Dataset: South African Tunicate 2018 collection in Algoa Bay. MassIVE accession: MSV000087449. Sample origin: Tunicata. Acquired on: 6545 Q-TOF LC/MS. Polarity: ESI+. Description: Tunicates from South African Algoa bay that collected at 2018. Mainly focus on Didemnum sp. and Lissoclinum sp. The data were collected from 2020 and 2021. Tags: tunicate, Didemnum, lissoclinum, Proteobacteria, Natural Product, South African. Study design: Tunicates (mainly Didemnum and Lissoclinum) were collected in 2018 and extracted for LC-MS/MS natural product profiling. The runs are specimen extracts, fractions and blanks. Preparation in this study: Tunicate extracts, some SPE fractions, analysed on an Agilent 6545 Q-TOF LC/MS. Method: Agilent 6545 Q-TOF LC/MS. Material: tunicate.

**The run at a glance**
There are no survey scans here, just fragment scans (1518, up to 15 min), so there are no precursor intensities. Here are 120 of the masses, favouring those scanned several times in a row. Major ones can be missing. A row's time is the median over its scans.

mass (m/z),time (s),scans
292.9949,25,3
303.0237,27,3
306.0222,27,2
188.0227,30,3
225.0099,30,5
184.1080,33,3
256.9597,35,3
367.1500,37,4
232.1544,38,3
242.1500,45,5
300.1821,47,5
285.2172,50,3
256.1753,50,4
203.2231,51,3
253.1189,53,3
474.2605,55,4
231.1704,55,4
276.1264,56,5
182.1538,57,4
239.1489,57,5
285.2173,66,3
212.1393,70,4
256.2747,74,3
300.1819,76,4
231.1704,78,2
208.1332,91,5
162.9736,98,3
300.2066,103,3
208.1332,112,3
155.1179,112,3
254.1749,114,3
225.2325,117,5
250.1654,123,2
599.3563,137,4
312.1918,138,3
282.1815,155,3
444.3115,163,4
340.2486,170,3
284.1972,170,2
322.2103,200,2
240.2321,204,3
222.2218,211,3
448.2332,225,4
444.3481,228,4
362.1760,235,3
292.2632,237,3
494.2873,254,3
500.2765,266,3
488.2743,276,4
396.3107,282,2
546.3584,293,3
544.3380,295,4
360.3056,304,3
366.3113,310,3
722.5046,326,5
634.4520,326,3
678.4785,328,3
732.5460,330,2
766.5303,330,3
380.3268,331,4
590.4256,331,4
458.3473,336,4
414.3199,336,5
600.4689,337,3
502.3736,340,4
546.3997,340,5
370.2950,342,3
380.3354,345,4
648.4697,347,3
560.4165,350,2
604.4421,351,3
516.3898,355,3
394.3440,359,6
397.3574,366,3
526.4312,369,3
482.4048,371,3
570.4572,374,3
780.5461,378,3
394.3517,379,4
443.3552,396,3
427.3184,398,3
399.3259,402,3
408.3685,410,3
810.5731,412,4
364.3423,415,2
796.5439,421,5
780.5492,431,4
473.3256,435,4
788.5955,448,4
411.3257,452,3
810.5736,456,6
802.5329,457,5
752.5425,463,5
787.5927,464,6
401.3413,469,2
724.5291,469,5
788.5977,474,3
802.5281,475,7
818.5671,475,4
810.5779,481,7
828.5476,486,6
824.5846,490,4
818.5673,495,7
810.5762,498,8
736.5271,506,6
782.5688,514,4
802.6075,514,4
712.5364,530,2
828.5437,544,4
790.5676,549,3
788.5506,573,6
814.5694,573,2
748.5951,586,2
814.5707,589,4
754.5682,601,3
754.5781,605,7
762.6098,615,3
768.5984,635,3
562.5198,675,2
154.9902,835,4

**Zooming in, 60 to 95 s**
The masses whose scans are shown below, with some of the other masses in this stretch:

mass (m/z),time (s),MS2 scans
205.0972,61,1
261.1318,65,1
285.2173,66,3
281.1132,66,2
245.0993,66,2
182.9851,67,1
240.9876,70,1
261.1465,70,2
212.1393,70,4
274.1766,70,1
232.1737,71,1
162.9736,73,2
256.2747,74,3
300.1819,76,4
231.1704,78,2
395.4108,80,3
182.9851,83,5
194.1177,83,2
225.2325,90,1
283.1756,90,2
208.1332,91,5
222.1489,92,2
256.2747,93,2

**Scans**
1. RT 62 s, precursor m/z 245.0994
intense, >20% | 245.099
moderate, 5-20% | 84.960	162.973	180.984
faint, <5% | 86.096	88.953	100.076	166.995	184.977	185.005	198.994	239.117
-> Low-mass fragments fit 100.076 C5H10NO+, 86.096 C5H12N+. No confident formula. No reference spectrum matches.

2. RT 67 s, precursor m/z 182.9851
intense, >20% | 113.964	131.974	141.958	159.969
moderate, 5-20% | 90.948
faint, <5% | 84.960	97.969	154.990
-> Likely inorganic or metal-containing ion.

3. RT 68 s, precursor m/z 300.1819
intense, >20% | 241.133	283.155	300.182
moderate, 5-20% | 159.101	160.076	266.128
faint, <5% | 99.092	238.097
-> Likely formula C16H21N5O ([M+H]+, ion C16H22N5O+).
Ranked candidates for C16H21N5O [M+H]+:
11% N=C(N)NCCCCC1=NCCc2c1[nH]c1cc(O)ccc21 (in silico)
3% N=C(N)NCCCCC1=NCCc2c1[nH]c1ccc(O)cc21 (in silico)
86% other
Annotated peaks:
160.076: C10H10NO+
241.133: C15H17N2O+ (loss of CH5N3)
283.155: C16H19N4O+ (loss of NH3)
300.182: precursor

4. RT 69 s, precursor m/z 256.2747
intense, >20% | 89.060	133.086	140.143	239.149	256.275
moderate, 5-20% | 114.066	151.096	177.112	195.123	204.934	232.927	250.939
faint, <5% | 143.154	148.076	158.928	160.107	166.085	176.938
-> Low-mass fragments fit 140.143 C9H18N+. No confident formula. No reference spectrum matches.

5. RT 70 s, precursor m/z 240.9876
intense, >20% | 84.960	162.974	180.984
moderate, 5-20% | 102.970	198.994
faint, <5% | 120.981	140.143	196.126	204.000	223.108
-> Likely inorganic or metal-containing ion.

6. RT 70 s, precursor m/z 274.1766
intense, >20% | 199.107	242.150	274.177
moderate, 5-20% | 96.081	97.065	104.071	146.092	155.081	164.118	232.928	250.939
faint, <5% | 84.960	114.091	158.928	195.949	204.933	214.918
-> Neutral losses: CH4O to 242.150. Low-mass fragments fit 155.081 C7H11N2O2+, 146.092 C5H12N3O2+, 104.071 C4H10NO2+, 97.065 C6H9O+, 96.081 C6H10N+. No confident formula. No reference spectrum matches.

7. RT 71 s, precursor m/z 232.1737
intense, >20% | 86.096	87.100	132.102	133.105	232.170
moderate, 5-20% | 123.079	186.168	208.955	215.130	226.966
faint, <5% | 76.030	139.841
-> Composition C11H23N2O3+; not identified further. The selected precursor is its M+1 isotope peak.

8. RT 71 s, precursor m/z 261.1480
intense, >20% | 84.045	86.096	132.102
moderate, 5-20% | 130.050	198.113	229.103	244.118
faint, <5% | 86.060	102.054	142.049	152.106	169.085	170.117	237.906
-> Low-mass fragments fit 86.096 C5H12N+, 84.045 C4H6NO+. Commonly read as 86.096 (leucine or isoleucine immonium), 84.045 (glutamate or glutamine fragment), though other structures fit. No confident formula. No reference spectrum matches.

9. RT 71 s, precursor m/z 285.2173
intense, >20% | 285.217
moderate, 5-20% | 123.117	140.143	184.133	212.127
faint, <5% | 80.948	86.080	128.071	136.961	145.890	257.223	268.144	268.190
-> Ion formula probably C15H29N2O3+.
Annotated peaks:
123.117: C9H15+
128.071: C6H10NO2+
140.143: C9H18N+
184.133: C10H18NO2+
212.127: C11H18NO3+ (loss of C4H11N)
257.223: C14H29N2O2+ (loss of CO)
268.190: C15H26NO3+ (loss of NH3)
285.217: precursor

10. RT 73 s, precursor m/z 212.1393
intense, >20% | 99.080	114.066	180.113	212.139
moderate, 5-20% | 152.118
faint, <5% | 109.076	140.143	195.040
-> Composition C10H18N3O2+; not identified further.
Annotated peaks:
99.080: C6H11O+
114.066: C4H8N3O+ (loss of C6H10O)
152.118: C8H14N3+ (loss of C2H4O2)
180.113: C9H14N3O+ (loss of CH4O)
212.139: precursor

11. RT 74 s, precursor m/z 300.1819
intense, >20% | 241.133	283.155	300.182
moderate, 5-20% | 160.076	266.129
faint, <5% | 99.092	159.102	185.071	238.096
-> Likely formula C16H21N5O ([M+H]+, ion C16H22N5O+).
Ranked candidates for C16H21N5O [M+H]+:
11% N=C(N)NCCCCC1=NCCc2c1[nH]c1cc(O)ccc21 (in silico)
3% N=C(N)NCCCCC1=NCCc2c1[nH]c1ccc(O)cc21 (in silico)
86% other
Annotated peaks:
160.076: C10H10NO+
241.133: C15H17N2O+ (loss of CH5N3)
283.155: C16H19N4O+ (loss of NH3)
300.182: precursor

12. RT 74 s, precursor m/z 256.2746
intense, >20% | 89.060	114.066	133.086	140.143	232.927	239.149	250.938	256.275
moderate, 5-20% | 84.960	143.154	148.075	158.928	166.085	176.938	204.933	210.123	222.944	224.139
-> Low-mass fragments fit 143.154 C8H19N2+, 140.143 C9H18N+. No confident formula. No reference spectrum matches.

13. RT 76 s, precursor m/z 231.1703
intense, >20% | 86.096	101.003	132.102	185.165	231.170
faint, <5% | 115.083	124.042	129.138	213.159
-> Likely formula C11H22N2O3 ([M+H]+, ion C11H23N2O3+).
Ranked candidates for C11H22N2O3 [M+H]+:
25% Valylleucine, CC(C)CC(NC(=O)C(N)C(C)C)C(=O)O
17% ValylIsoleucine, CCC(C)C(NC(=O)C(N)C(C)C)C(=O)O
58% other
Annotated peaks:
86.096: C5H12N+
132.102: C6H14NO2+ (loss of C5H9NO)
185.165: C10H21N2O+ (loss of CH2O2)
231.170: precursor

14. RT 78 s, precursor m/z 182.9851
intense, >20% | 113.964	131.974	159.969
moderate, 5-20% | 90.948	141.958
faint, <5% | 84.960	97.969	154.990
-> Likely inorganic or metal-containing ion.

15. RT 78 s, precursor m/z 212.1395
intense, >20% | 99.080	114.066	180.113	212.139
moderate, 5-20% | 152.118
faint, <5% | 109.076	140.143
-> Likely formula C10H17N3O2 ([M+H]+, ion C10H18N3O2+).
Annotated peaks:
99.080: C6H11O+
114.066: C4H8N3O+ (loss of C6H10O)
140.143: C9H18N+ (loss of CN2O2)
152.118: C8H14N3+ (loss of C2H4O2)
180.113: C9H14N3O+ (loss of CH4O)
212.139: precursor

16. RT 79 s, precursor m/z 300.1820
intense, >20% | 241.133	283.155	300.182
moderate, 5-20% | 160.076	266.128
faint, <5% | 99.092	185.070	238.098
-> Likely formula C16H21N5O ([M+H]+, ion C16H22N5O+).
Ranked candidates for C16H21N5O [M+H]+:
11% N=C(N)NCCCCC1=NCCc2c1[nH]c1cc(O)ccc21 (in silico)
3% N=C(N)NCCCCC1=NCCc2c1[nH]c1ccc(O)cc21 (in silico)
86% other
Annotated peaks:
160.076: C10H10NO+
241.133: C15H17N2O+ (loss of CH5N3)
283.155: C16H19N4O+ (loss of NH3)
300.182: precursor

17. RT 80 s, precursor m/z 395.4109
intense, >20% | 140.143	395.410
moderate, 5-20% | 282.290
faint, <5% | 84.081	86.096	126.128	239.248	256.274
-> [M+H]+ of C24H50N4, probably HALS: 61260-55-7, CC1(C)CC(NCCCCCCNC2CC(C)(C)NC(C)(C)C2)CC(C)(C)N1.
Ranked candidates for C24H50N4 [M+H]+:
74% HALS: 61260-55-7, CC1(C)CC(NCCCCCCNC2CC(C)(C)NC(C)(C)C2)CC(C)(C)N1
5% CC1NC(C)(C)CC(NCCCCCCNC2CC(C)(C)NC(C)C2C)C1C
21% other
Annotated peaks:
84.081: C5H10N+ tetrahydropyridinium (piperidine type)
140.143: C9H18N+ (*C1CC(C)(C)NC(C)(C)C1)
282.290: C17H36N3+
395.410: precursor

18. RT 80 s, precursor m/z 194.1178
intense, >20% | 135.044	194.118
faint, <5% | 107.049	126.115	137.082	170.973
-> Composition C11H16NO2+; not identified further.
Annotated peaks:
107.049: C7H7O+ (loss of C4H9NO)
135.044: C8H7O2+ (loss of C3H9N)
194.118: precursor

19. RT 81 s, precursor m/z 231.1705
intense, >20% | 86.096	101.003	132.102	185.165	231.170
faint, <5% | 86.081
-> Likely formula C11H22N2O3 ([M+H]+, ion C11H23N2O3+). Class: Carboxylic acids and derivatives.
Annotated peaks:
86.096: C5H12N+
132.102: C6H14NO2+ (loss of C5H9NO)
185.165: C10H21N2O+ (loss of CH2O2)
231.170: precursor

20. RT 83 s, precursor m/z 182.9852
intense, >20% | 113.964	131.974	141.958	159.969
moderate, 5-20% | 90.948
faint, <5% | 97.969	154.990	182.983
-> Likely inorganic or metal-containing ion.

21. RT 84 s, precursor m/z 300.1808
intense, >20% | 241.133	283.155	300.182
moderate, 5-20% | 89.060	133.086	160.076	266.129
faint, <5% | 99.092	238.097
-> Likely formula C16H21N5O ([M+H]+, ion C16H22N5O+).
Ranked candidates for C16H21N5O [M+H]+:
11% N=C(N)NCCCCC1=NCCc2c1[nH]c1cc(O)ccc21 (in silico)
3% N=C(N)NCCCCC1=NCCc2c1[nH]c1ccc(O)cc21 (in silico)
86% other
Annotated peaks:
160.076: C10H10NO+
241.133: C15H17N2O+ (loss of CH5N3)
283.155: C16H19N4O+ (loss of NH3)
300.182: precursor

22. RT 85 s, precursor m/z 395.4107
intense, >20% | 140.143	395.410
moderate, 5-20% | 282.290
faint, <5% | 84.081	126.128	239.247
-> [M+H]+ of C24H50N4, probably HALS: 61260-55-7, CC1(C)CC(NCCCCCCNC2CC(C)(C)NC(C)(C)C2)CC(C)(C)N1.
Ranked candidates for C24H50N4 [M+H]+:
74% HALS: 61260-55-7, CC1(C)CC(NCCCCCCNC2CC(C)(C)NC(C)(C)C2)CC(C)(C)N1
5% CC1NC(C)(C)CC(NCCCCCCNC2CC(C)(C)NC(C)C2C)C1C
21% other
Annotated peaks:
140.143: C9H18N+ (*C1CC(C)(C)NC(C)(C)C1)
282.290: C17H36N3+
395.410: precursor

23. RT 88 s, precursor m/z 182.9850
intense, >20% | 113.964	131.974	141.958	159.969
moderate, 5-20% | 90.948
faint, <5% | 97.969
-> Likely inorganic or metal-containing ion.

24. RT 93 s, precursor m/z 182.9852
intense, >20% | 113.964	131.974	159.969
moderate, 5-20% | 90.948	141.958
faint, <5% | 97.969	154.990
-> Likely inorganic or metal-containing ion.

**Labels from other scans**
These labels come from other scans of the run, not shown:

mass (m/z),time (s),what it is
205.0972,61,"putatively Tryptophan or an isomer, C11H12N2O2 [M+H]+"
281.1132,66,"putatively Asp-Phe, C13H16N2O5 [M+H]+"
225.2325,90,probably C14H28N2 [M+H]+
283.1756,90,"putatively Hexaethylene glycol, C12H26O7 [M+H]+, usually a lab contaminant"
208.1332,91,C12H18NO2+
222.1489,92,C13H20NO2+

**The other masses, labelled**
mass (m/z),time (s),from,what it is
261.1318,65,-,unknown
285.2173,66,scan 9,tentatively C15H29N2O3+
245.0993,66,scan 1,unknown
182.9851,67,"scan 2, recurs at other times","probably an inorganic or metal-containing ion (perhaps background, or a peak's tail)"
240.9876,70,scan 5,probably an inorganic or metal-containing ion
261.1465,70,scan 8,unknown
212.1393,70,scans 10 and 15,probably C10H17N3O2 [M+H]+
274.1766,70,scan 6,unknown
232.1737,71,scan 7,perhaps an isotope peak of C11H23N2O3+
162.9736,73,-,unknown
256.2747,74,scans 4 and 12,unknown
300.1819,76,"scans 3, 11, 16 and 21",probably C16H21N5O [M+H]+
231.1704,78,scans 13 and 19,probably C11H22N2O3 [M+H]+
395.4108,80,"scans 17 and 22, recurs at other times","likely HALS: 61260-55-7, C24H50N4 [M+H]+, usually a lab contaminant (perhaps background, or a peak's tail)"
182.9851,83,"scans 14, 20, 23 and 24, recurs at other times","probably an inorganic or metal-containing ion (perhaps background, or a peak's tail)"
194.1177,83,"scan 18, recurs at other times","C11H16NO2+ (perhaps background, or a peak's tail)"
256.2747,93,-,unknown